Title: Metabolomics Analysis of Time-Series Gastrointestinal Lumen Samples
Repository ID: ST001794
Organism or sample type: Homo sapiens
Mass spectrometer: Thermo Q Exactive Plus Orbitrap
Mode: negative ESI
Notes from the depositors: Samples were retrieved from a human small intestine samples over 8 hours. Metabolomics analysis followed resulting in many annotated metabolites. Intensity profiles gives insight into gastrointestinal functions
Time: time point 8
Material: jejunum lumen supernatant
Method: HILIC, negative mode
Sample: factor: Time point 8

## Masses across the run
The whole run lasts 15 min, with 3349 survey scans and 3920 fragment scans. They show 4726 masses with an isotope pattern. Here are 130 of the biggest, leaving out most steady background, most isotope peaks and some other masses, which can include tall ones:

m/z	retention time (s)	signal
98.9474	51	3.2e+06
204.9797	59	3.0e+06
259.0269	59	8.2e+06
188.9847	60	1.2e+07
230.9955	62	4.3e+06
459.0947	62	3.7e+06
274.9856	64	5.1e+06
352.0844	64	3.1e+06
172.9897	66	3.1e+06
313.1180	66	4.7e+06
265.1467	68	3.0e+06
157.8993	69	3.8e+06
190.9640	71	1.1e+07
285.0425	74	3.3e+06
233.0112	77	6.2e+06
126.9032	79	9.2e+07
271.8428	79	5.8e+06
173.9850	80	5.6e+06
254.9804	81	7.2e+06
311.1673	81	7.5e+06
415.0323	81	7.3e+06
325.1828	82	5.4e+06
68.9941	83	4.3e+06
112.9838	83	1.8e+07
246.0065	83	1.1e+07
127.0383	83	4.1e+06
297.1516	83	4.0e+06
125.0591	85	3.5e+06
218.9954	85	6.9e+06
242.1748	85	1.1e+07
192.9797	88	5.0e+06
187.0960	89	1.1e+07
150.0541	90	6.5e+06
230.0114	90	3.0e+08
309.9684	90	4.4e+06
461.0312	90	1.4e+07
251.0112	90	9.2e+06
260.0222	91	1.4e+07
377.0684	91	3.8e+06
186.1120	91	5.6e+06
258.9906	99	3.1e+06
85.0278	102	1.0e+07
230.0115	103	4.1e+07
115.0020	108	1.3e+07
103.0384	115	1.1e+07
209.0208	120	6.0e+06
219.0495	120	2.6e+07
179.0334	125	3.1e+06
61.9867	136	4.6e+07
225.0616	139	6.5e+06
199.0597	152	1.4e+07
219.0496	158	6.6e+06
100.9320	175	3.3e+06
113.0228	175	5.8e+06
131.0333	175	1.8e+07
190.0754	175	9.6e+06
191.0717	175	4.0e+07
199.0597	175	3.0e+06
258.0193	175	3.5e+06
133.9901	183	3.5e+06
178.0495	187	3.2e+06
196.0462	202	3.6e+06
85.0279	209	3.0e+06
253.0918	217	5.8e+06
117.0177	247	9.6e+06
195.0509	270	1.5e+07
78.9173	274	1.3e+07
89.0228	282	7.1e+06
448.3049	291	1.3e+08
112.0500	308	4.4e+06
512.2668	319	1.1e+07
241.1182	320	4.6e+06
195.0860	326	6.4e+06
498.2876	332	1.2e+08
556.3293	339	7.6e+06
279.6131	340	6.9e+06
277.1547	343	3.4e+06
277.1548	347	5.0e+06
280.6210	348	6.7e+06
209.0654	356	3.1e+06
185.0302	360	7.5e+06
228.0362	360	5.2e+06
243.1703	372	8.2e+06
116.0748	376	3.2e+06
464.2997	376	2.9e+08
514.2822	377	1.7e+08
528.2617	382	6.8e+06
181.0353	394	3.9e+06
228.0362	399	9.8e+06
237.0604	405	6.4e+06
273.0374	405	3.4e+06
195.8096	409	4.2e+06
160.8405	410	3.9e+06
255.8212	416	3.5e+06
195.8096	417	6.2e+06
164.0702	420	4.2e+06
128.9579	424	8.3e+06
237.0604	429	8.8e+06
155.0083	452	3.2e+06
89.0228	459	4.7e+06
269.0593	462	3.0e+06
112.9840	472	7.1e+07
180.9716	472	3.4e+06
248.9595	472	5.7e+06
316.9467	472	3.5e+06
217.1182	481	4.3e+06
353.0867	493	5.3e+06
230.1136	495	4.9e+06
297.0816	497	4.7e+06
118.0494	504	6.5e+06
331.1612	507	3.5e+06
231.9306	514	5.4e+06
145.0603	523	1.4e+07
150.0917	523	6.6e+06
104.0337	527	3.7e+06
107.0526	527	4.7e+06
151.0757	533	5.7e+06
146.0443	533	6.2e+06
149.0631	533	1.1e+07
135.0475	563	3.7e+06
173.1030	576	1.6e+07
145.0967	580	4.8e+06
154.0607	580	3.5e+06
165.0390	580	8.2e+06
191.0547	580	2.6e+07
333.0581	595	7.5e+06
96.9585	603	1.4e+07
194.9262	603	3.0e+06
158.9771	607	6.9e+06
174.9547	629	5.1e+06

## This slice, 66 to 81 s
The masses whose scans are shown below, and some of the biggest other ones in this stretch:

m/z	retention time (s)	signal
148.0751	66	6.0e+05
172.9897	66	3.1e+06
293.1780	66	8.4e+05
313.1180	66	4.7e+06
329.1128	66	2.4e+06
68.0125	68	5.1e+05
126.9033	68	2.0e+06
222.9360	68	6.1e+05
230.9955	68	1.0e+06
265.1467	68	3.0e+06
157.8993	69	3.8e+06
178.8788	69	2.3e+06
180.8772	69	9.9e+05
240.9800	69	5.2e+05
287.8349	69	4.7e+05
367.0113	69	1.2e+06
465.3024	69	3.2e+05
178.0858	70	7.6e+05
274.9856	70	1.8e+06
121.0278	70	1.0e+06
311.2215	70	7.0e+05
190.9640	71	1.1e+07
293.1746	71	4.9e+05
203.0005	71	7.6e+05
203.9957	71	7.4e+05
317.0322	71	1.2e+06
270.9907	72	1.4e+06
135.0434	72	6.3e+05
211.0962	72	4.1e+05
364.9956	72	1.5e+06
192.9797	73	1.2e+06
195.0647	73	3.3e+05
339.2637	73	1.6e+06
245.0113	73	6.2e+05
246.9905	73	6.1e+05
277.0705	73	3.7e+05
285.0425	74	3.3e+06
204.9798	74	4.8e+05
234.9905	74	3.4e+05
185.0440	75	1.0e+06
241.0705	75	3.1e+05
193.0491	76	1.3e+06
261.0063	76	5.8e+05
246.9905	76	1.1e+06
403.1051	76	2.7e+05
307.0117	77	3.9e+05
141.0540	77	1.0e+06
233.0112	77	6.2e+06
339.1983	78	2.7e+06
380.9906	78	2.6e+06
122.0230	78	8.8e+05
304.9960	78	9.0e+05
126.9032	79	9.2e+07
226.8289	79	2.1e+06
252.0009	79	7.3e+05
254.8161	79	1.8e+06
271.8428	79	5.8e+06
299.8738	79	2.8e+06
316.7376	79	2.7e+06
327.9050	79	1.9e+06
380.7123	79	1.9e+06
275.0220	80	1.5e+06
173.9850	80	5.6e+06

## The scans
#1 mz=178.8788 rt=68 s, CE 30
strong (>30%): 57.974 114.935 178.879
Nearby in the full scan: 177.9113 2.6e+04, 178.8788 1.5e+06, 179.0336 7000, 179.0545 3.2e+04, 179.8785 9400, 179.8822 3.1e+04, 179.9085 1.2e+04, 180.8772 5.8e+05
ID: Likely inorganic or metal-containing ion. This scan alone may not settle the call.

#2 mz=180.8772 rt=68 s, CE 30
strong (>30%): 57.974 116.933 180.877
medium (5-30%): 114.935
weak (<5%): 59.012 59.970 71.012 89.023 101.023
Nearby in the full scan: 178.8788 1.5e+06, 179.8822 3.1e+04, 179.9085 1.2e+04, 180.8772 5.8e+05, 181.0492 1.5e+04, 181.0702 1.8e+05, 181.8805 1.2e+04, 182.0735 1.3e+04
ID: Likely inorganic or metal-containing ion.

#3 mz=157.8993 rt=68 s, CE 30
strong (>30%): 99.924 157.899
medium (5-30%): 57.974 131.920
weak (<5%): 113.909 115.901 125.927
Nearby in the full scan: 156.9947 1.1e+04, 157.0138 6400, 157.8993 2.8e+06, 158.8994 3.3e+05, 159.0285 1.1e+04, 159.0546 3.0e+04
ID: Likely inorganic or metal-containing ion.

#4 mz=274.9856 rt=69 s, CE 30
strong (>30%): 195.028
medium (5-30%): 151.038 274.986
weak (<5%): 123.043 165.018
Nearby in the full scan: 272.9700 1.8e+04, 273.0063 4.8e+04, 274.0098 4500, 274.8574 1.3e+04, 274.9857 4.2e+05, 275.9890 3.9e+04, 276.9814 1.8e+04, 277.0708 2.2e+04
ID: Ion C9H7O8S-, likely [M-H]- of C9H8O8S; structure open.
Fragment ions: 274.986 = C9H7O8S- (precursor); 195.028 = C9H7O5- loss of SO3; 151.038 = C8H7O3-
Ranked candidates for C9H8O8S [M-H]-: 3-[4-hydroxy-3-(sulfooxy)phenyl]-2-oxopropanoic acid, O=C(O)C(=O)Cc1ccc(O)c(OS(=O)(=O)O)c1 13%; 3-(4,5-dihydroxy-2-sulfooxyphenyl)prop-2-enoic acid, O=C(O)C=Cc1cc(O)c(O)cc1OS(=O)(=O)O 3%; none of these 84%

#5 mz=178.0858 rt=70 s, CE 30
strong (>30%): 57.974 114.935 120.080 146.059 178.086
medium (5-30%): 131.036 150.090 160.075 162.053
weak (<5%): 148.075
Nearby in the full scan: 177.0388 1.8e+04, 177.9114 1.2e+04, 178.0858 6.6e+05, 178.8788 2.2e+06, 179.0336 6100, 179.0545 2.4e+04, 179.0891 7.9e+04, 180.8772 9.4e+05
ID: Ion C10H12NO2-, likely [M-H]- of C10H13NO2; structure open.

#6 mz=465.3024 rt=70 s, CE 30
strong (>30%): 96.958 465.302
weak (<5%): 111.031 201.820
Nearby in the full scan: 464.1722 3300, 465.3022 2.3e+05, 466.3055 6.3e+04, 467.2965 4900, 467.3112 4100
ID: Tentatively cholesterol sulfate, CC(C)CCCC(C)C1CCC2C3CC=C4CC(OS(=O)(=O)O)CCC4(C)C3CCC12C or a related isomer (C27H46O4S, [M-H]-).
Fragment ions: 465.302 = C27H45O4S- (precursor); 96.958 = HO4S-
Ranked candidates for C27H46O4S [M-H]-: cholesterol sulfate, CC(C)CCCC(C)C1CCC2C3CC=C4CC(OS(=O)(=O)O)CCC4(C)C3CCC12C 41%; CC(CCC(C)(C)C)C1CCC2C3CC=C4CC(OS(=O)(=O)O)CCC4(C)C3CCC12C 10%; CC(C)CCCC(C)C1CCC2C3CC=C4CCCC(OS(=O)(=O)O)C4(C)C3CCC12C 10%; CC(C)CCCC(C)C1CC2C3CC=C4CC(OS(=O)(=O)O)CCC4(C)C3CCC2(C)C1 9%; CCCCCCCCC1CCC2C3CC=C4CC(OS(=O)(=O)O)CCC4(C)C3CCC12C 4%; none of these 26%

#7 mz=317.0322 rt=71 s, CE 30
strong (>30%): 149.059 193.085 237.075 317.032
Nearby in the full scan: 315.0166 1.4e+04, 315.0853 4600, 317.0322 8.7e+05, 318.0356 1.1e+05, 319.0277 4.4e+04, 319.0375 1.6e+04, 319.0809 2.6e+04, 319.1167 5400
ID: Ion C12H13O8S-, likely [M-H]- of C12H14O8S; structure open.
Fragment ions: 317.032 = C12H13O8S- (precursor); 237.075 = C12H13O5- loss of SO3; 193.085 = C11H13O3-; 149.059 = C9H9O2-

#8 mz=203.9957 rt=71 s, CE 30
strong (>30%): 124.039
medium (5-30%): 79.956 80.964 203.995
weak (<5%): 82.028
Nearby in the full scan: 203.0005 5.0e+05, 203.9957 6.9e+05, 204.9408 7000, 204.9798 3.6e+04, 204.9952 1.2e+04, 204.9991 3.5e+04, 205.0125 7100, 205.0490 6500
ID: Ion C6H6NO5S-, likely [M-H]- of C6H7NO5S; structure open.
Fragment ions: 203.995 = C6H6NO5S- (precursor); 124.039 = C6H6NO2- loss of SO3; 80.964 = HO3S-
Ranked candidates for C6H7NO5S [M-H]-: (3-amino-5-hydroxyphenyl) hydrogen sulfate, Nc1cc(O)cc(OS(=O)(=O)O)c1 10%; none of these 90%

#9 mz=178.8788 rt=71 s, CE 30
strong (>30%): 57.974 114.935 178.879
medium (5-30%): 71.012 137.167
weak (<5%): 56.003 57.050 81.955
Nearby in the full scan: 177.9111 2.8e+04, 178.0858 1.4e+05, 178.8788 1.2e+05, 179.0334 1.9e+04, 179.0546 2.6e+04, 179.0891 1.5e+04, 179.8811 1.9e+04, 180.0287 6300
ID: Likely inorganic or metal-containing ion.

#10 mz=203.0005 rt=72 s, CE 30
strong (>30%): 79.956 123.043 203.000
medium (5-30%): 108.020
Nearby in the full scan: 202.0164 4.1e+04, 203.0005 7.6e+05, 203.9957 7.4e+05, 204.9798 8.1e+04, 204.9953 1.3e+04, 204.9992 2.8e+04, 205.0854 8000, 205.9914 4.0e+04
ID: Ion C7H7O5S-, likely [M-H]- of C7H8O5S; structure open. Likely class: Organic sulfuric acids and derivatives.
Fragment ions: 203.000 = C7H7O5S- (precursor); 123.043 = C7H7O2- loss of SO3
Ranked candidates for C7H8O5S [M-H]-: 2-Methoxyphenol sulfate, COc1ccccc1OS(=O)(=O)O 26%; 3-Methoxyphenol sulfate, COc1cccc(OS(=O)(=O)O)c1 7%; none of these 67%

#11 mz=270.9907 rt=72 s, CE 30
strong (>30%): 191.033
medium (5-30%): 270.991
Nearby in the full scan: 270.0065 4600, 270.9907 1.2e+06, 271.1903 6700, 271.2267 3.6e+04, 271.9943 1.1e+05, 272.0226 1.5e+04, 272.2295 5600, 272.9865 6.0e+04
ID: Composition C10H7O7S-; not identified further. This scan alone may not settle the call.
Fragment ions: 270.991 = C10H7O7S- (precursor); 191.033 = C10H7O4- loss of SO3

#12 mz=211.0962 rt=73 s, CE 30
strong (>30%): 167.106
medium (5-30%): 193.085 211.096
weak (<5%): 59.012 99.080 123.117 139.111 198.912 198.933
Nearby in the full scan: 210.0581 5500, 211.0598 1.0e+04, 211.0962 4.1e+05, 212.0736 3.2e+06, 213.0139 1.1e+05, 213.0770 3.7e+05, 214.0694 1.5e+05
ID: Best ion formula, uncertain: C11H15O4-.
Fragment ions: 211.096 = C11H15O4- (precursor); 193.085 = C11H13O3- loss of H2O; 167.106 = C10H15O2- loss of CO2
Ranked candidates for C11H16O4 [M-H]-: Methylenolactocin, C=C1C(=O)OC(CCCCC)C1C(=O)O 16%; 4-pentyl-3,3a,4,6a-tetrahydrofuro[2,3-c]furan-2,6-dione, CCCCCC1OC(=O)C2OC(=O)CC12 7%; none of these 77%

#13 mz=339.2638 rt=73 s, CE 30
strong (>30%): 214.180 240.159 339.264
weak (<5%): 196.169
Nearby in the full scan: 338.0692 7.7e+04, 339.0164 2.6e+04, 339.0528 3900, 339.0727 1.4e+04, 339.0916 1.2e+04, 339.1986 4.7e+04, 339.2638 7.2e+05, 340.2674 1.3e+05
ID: Likely CUDA (internal standard), O=C(O)CCCCCCCCCCCNC(=O)NC1CCCCC1 or a close isomer (C19H36N2O3, [M-H]-).
Fragment ions: 339.264 = C19H35N2O3- (precursor); 240.159 = C13H22NO3- loss of C6H13N; 214.180 = C12H24NO2-; 196.169 = C12H22NO-

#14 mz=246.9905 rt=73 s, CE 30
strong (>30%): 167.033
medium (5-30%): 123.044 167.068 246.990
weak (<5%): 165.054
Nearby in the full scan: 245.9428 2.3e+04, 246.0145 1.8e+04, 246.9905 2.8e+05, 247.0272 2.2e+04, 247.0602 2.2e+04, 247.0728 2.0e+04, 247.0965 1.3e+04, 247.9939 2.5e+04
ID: Ion C8H7O7S-, likely [M-H]- of C8H8O7S; structure open.
Fragment ions: 246.990 = C8H7O7S- (precursor); 167.033 = C8H7O4- loss of SO3; 123.044 = C7H7O2-
Ranked candidates for C8H8O7S [M-H]-: 2-[4-hydroxy-3-(sulfooxy)phenyl]acetic acid, O=C(O)Cc1ccc(O)c(OS(=O)(=O)O)c1 12%; vanillic acid sulfateacid lactone, COc1cc(C(=O)O)ccc1OS(=O)(=O)O 7%; 4-methoxy-3-(sulfooxy)benzoic acid, COc1ccc(C(=O)O)cc1OS(=O)(=O)O 5%; none of these 76%

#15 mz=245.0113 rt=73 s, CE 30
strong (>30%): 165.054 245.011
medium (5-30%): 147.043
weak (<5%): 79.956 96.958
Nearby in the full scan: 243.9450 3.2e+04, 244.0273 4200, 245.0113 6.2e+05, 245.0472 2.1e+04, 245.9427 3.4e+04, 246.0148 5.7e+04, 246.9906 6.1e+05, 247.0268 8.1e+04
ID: Ion C9H9O6S-, likely [M-H]- of C9H10O6S; structure open. Likely class: Organic sulfuric acids and derivatives.
Fragment ions: 245.011 = C9H9O6S- (precursor); 165.054 = C9H9O3- loss of SO3; 147.043 = C9H7O2- loss of H2O4S

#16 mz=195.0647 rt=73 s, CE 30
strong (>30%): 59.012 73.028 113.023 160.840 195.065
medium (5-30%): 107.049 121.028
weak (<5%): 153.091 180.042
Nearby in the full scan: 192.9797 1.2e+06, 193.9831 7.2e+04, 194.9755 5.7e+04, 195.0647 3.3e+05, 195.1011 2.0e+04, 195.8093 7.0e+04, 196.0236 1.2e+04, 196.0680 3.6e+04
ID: Best ion formula, uncertain: C10H11O4-.
Fragment ions: 195.065 = C10H11O4- (precursor); 121.028 = C7H5O2- loss of C3H6O2; 113.023 = C5H5O3- loss of C5H6O; 107.049 = C7H7O- loss of C3H4O3; 73.028 = C3H5O2-; 59.012 = C2H3O2-

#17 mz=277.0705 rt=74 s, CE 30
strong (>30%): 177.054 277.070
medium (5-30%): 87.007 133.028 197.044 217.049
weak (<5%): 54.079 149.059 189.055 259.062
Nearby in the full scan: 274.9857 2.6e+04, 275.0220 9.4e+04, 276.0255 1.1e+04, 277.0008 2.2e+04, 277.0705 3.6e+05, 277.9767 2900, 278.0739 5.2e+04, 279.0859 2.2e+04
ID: Composition C14H13O6-; not identified further.
Fragment ions: 277.070 = C14H13O6- (precursor); 217.049 = C12H9O4- loss of C2H4O2; 197.044 = C9H9O5- loss of C5H4O; 189.055 = C11H9O3- loss of C3H4O3; 177.054 = C10H9O3-; 149.059 = C9H9O2-; 133.028 = C8H5O2-; 87.007 = C3H3O3-

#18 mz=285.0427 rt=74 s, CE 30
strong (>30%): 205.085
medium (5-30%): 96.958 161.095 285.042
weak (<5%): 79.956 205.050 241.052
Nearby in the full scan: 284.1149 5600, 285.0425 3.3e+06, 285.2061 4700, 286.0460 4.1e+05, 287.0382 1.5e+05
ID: Composition C12H13O6S-; not identified further.
Fragment ions: 285.042 = C12H13O6S- (precursor); 205.085 = C12H13O3- loss of SO3; 161.095 = C11H13O-; 96.958 = HO4S-

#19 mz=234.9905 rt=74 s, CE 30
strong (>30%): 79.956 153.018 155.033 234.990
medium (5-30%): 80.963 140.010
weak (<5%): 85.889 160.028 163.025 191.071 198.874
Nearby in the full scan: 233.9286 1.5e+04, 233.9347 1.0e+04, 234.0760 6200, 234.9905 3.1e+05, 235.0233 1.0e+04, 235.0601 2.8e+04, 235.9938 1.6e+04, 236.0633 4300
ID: Composition C7H7O7S-; not identified further. Likely class: Organic sulfuric acids and derivatives.
Fragment ions: 234.990 = C7H7O7S- (precursor); 155.033 = C7H7O4- loss of SO3; 153.018 = C7H5O4- loss of H2O3S; 80.963 = HO3S-

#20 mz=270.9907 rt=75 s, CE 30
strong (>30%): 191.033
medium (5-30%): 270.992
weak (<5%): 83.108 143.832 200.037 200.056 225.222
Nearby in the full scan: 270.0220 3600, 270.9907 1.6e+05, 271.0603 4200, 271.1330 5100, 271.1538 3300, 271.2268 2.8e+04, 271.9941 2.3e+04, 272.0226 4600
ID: Ion C10H7O7S-, likely [M-H]- of C10H8O7S; structure open.
Fragment ions: 270.992 = C10H7O7S- (precursor); 191.033 = C10H7O4- loss of SO3

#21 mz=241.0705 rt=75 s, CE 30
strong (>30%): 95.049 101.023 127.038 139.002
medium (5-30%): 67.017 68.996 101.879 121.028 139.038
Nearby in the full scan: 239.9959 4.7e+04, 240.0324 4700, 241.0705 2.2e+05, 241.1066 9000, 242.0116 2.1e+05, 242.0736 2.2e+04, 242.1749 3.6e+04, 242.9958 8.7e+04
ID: Composition C11H13O6-; not identified further. Likely class: Prenol lipids.
Fragment ions: 139.038 = C7H7O3-; 127.038 = C6H7O3-; 121.028 = C7H5O2-; 101.023 = C4H5O3-; 95.049 = C6H7O-; 68.996 = C3HO2-; 67.017 = C4H3O-

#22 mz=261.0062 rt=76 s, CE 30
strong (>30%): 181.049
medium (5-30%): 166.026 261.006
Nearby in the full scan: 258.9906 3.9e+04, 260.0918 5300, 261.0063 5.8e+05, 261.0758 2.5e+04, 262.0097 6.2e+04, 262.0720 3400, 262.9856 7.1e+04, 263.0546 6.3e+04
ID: Ion C9H9O7S-, likely [M-H]- of C9H10O7S; structure open.
Fragment ions: 261.006 = C9H9O7S- (precursor); 181.049 = C9H9O4- loss of SO3
Ranked candidates for C9H10O7S [M-H]-: (2-acetyl-4-hydroxy-5-methoxyphenyl) hydrogen sulfate, COc1cc(OS(=O)(=O)O)c(C(C)=O)cc1O 7%; (2-acetyl-3-hydroxy-5-methoxyphenyl) hydrogen sulfate, COc1cc(O)c(C(C)=O)c(OS(=O)(=O)O)c1 5%; none of these 88%

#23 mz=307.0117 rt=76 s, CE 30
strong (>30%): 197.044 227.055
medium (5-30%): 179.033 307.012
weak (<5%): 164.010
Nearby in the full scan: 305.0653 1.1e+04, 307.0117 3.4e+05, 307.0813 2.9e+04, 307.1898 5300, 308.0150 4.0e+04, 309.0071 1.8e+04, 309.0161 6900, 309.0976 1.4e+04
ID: Elutes with scan 22, and together they fit one molecule, C9H10O7S, as [M-H]- there and [M+HCOO]- here. The ion is then C10H11O9S-.
Fragment ions: 307.012 = C10H11O9S- (precursor); 227.055 = C10H11O6- loss of SO3; 197.044 = C9H9O5-; 179.033 = C9H7O4-

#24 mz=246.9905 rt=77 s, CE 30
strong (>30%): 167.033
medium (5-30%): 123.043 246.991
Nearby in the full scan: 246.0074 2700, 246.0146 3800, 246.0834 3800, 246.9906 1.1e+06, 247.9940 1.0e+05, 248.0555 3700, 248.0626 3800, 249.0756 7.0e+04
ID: Ion C8H7O7S-, likely [M-H]- of C8H8O7S; structure open.
Fragment ions: 246.991 = C8H7O7S- (precursor); 167.033 = C8H7O4- loss of SO3; 123.043 = C7H7O2-
Ranked candidates for C8H8O7S [M-H]-: 2,4-dihydroxyacetophenone-5-O-sulfate, CC(=O)c1cc(OS(=O)(=O)O)c(O)cc1O 14%; vanillic acid sulfateacid lactone, COc1cc(C(=O)O)ccc1OS(=O)(=O)O 10%; 4-methoxy-3-(sulfooxy)benzoic acid, COc1ccc(C(=O)O)cc1OS(=O)(=O)O 7%; none of these 69%

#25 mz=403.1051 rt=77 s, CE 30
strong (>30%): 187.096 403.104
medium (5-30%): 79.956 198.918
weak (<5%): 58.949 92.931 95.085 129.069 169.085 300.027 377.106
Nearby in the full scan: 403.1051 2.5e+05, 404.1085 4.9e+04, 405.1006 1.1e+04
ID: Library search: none. Tentative formulas, best first: C17H25O7P2-, score 0.50; C17H23O9S-, score 0.24. The first would be C17H26O7P2 as [M-H]-. Assuming C17H25O7P2-: assigned ions: 198.918 C2HO7P2-, 187.096 C9H15O4-, 95.085 C7H11-.

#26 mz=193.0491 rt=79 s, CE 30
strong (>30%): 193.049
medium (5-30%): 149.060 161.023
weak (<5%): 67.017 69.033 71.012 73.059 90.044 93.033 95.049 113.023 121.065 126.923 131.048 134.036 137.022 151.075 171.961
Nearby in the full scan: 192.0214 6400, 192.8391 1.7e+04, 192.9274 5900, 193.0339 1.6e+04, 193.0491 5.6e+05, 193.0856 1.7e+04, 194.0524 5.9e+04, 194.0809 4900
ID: Composition C10H9O4-; not identified further.
Fragment ions: 193.049 = C10H9O4- (precursor); 161.023 = C9H5O3- loss of CH4O; 149.060 = C9H9O2- loss of CO2; 137.022 = C7H5O3- loss of C3H4O; 131.048 = C9H7O- loss of CH2O3; 121.065 = C8H9O- loss of C2O3; 113.023 = C5H5O3- loss of C5H4O; 95.049 = C6H7O- loss of C4H2O3; 93.033 = C6H5O-; 71.012 = C3H3O2-; 69.033 = C4H5O-; 67.017 = C4H3O-

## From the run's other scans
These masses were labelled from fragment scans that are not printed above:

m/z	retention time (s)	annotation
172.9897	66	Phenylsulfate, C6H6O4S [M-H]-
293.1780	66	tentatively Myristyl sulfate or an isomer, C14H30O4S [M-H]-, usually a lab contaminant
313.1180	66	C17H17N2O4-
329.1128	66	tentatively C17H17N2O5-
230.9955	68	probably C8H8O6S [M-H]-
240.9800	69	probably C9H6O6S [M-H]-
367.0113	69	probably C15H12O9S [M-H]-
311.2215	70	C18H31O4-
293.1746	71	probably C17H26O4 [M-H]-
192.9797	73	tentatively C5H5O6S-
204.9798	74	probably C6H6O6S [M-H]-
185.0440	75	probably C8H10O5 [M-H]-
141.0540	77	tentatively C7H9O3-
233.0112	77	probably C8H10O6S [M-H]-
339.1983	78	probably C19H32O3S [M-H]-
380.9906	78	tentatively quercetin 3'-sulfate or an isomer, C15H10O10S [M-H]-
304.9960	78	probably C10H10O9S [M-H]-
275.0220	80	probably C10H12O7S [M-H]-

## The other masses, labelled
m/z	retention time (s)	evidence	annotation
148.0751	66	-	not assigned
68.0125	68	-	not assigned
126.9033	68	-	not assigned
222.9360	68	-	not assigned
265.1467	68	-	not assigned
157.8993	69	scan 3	probably an inorganic or metal-containing ion
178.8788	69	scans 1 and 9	probably an inorganic or metal-containing ion
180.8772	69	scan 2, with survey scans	probably an isotope peak of 178.8788
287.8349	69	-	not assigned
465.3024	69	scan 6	tentatively cholesterol sulfate or an isomer, C27H46O4S [M-H]-
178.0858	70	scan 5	probably C10H13NO2 [M-H]-
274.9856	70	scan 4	probably C9H8O8S [M-H]-
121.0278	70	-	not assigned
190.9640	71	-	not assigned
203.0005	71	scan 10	probably C7H8O5S [M-H]-
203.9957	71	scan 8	probably C6H7NO5S [M-H]-
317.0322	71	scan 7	probably C12H14O8S [M-H]-
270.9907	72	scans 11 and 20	probably C10H8O7S [M-H]-
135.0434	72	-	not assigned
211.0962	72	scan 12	tentatively C11H15O4-
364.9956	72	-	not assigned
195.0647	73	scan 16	tentatively C10H11O4-
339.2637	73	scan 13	likely CUDA (internal standard) or an isomer, C19H36N2O3 [M-H]-, often an added standard
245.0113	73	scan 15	probably C9H10O6S [M-H]-
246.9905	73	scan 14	probably C8H8O7S [M-H]-
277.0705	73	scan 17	C14H13O6-
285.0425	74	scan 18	C12H13O6S-
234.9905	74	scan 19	C7H7O7S-
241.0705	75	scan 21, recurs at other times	C11H13O6- (perhaps background, or a peak's tail)
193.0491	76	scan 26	C10H9O4-
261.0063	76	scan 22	probably C9H10O7S [M-H]-
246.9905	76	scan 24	probably C8H8O7S [M-H]-
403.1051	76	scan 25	not assigned
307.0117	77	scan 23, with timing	probably [M+HCOO]- of the molecule that gives 261.0063 (C9H10O7S)
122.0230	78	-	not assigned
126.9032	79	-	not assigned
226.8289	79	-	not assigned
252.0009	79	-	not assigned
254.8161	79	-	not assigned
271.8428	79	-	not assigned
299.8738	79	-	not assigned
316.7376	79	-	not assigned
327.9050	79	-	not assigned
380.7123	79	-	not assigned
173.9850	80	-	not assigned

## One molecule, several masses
- At 76 s, 2 masses probably come from one molecule, C9H10O7S: 261.0063 [M-H]- and 307.0117 [M+HCOO]-.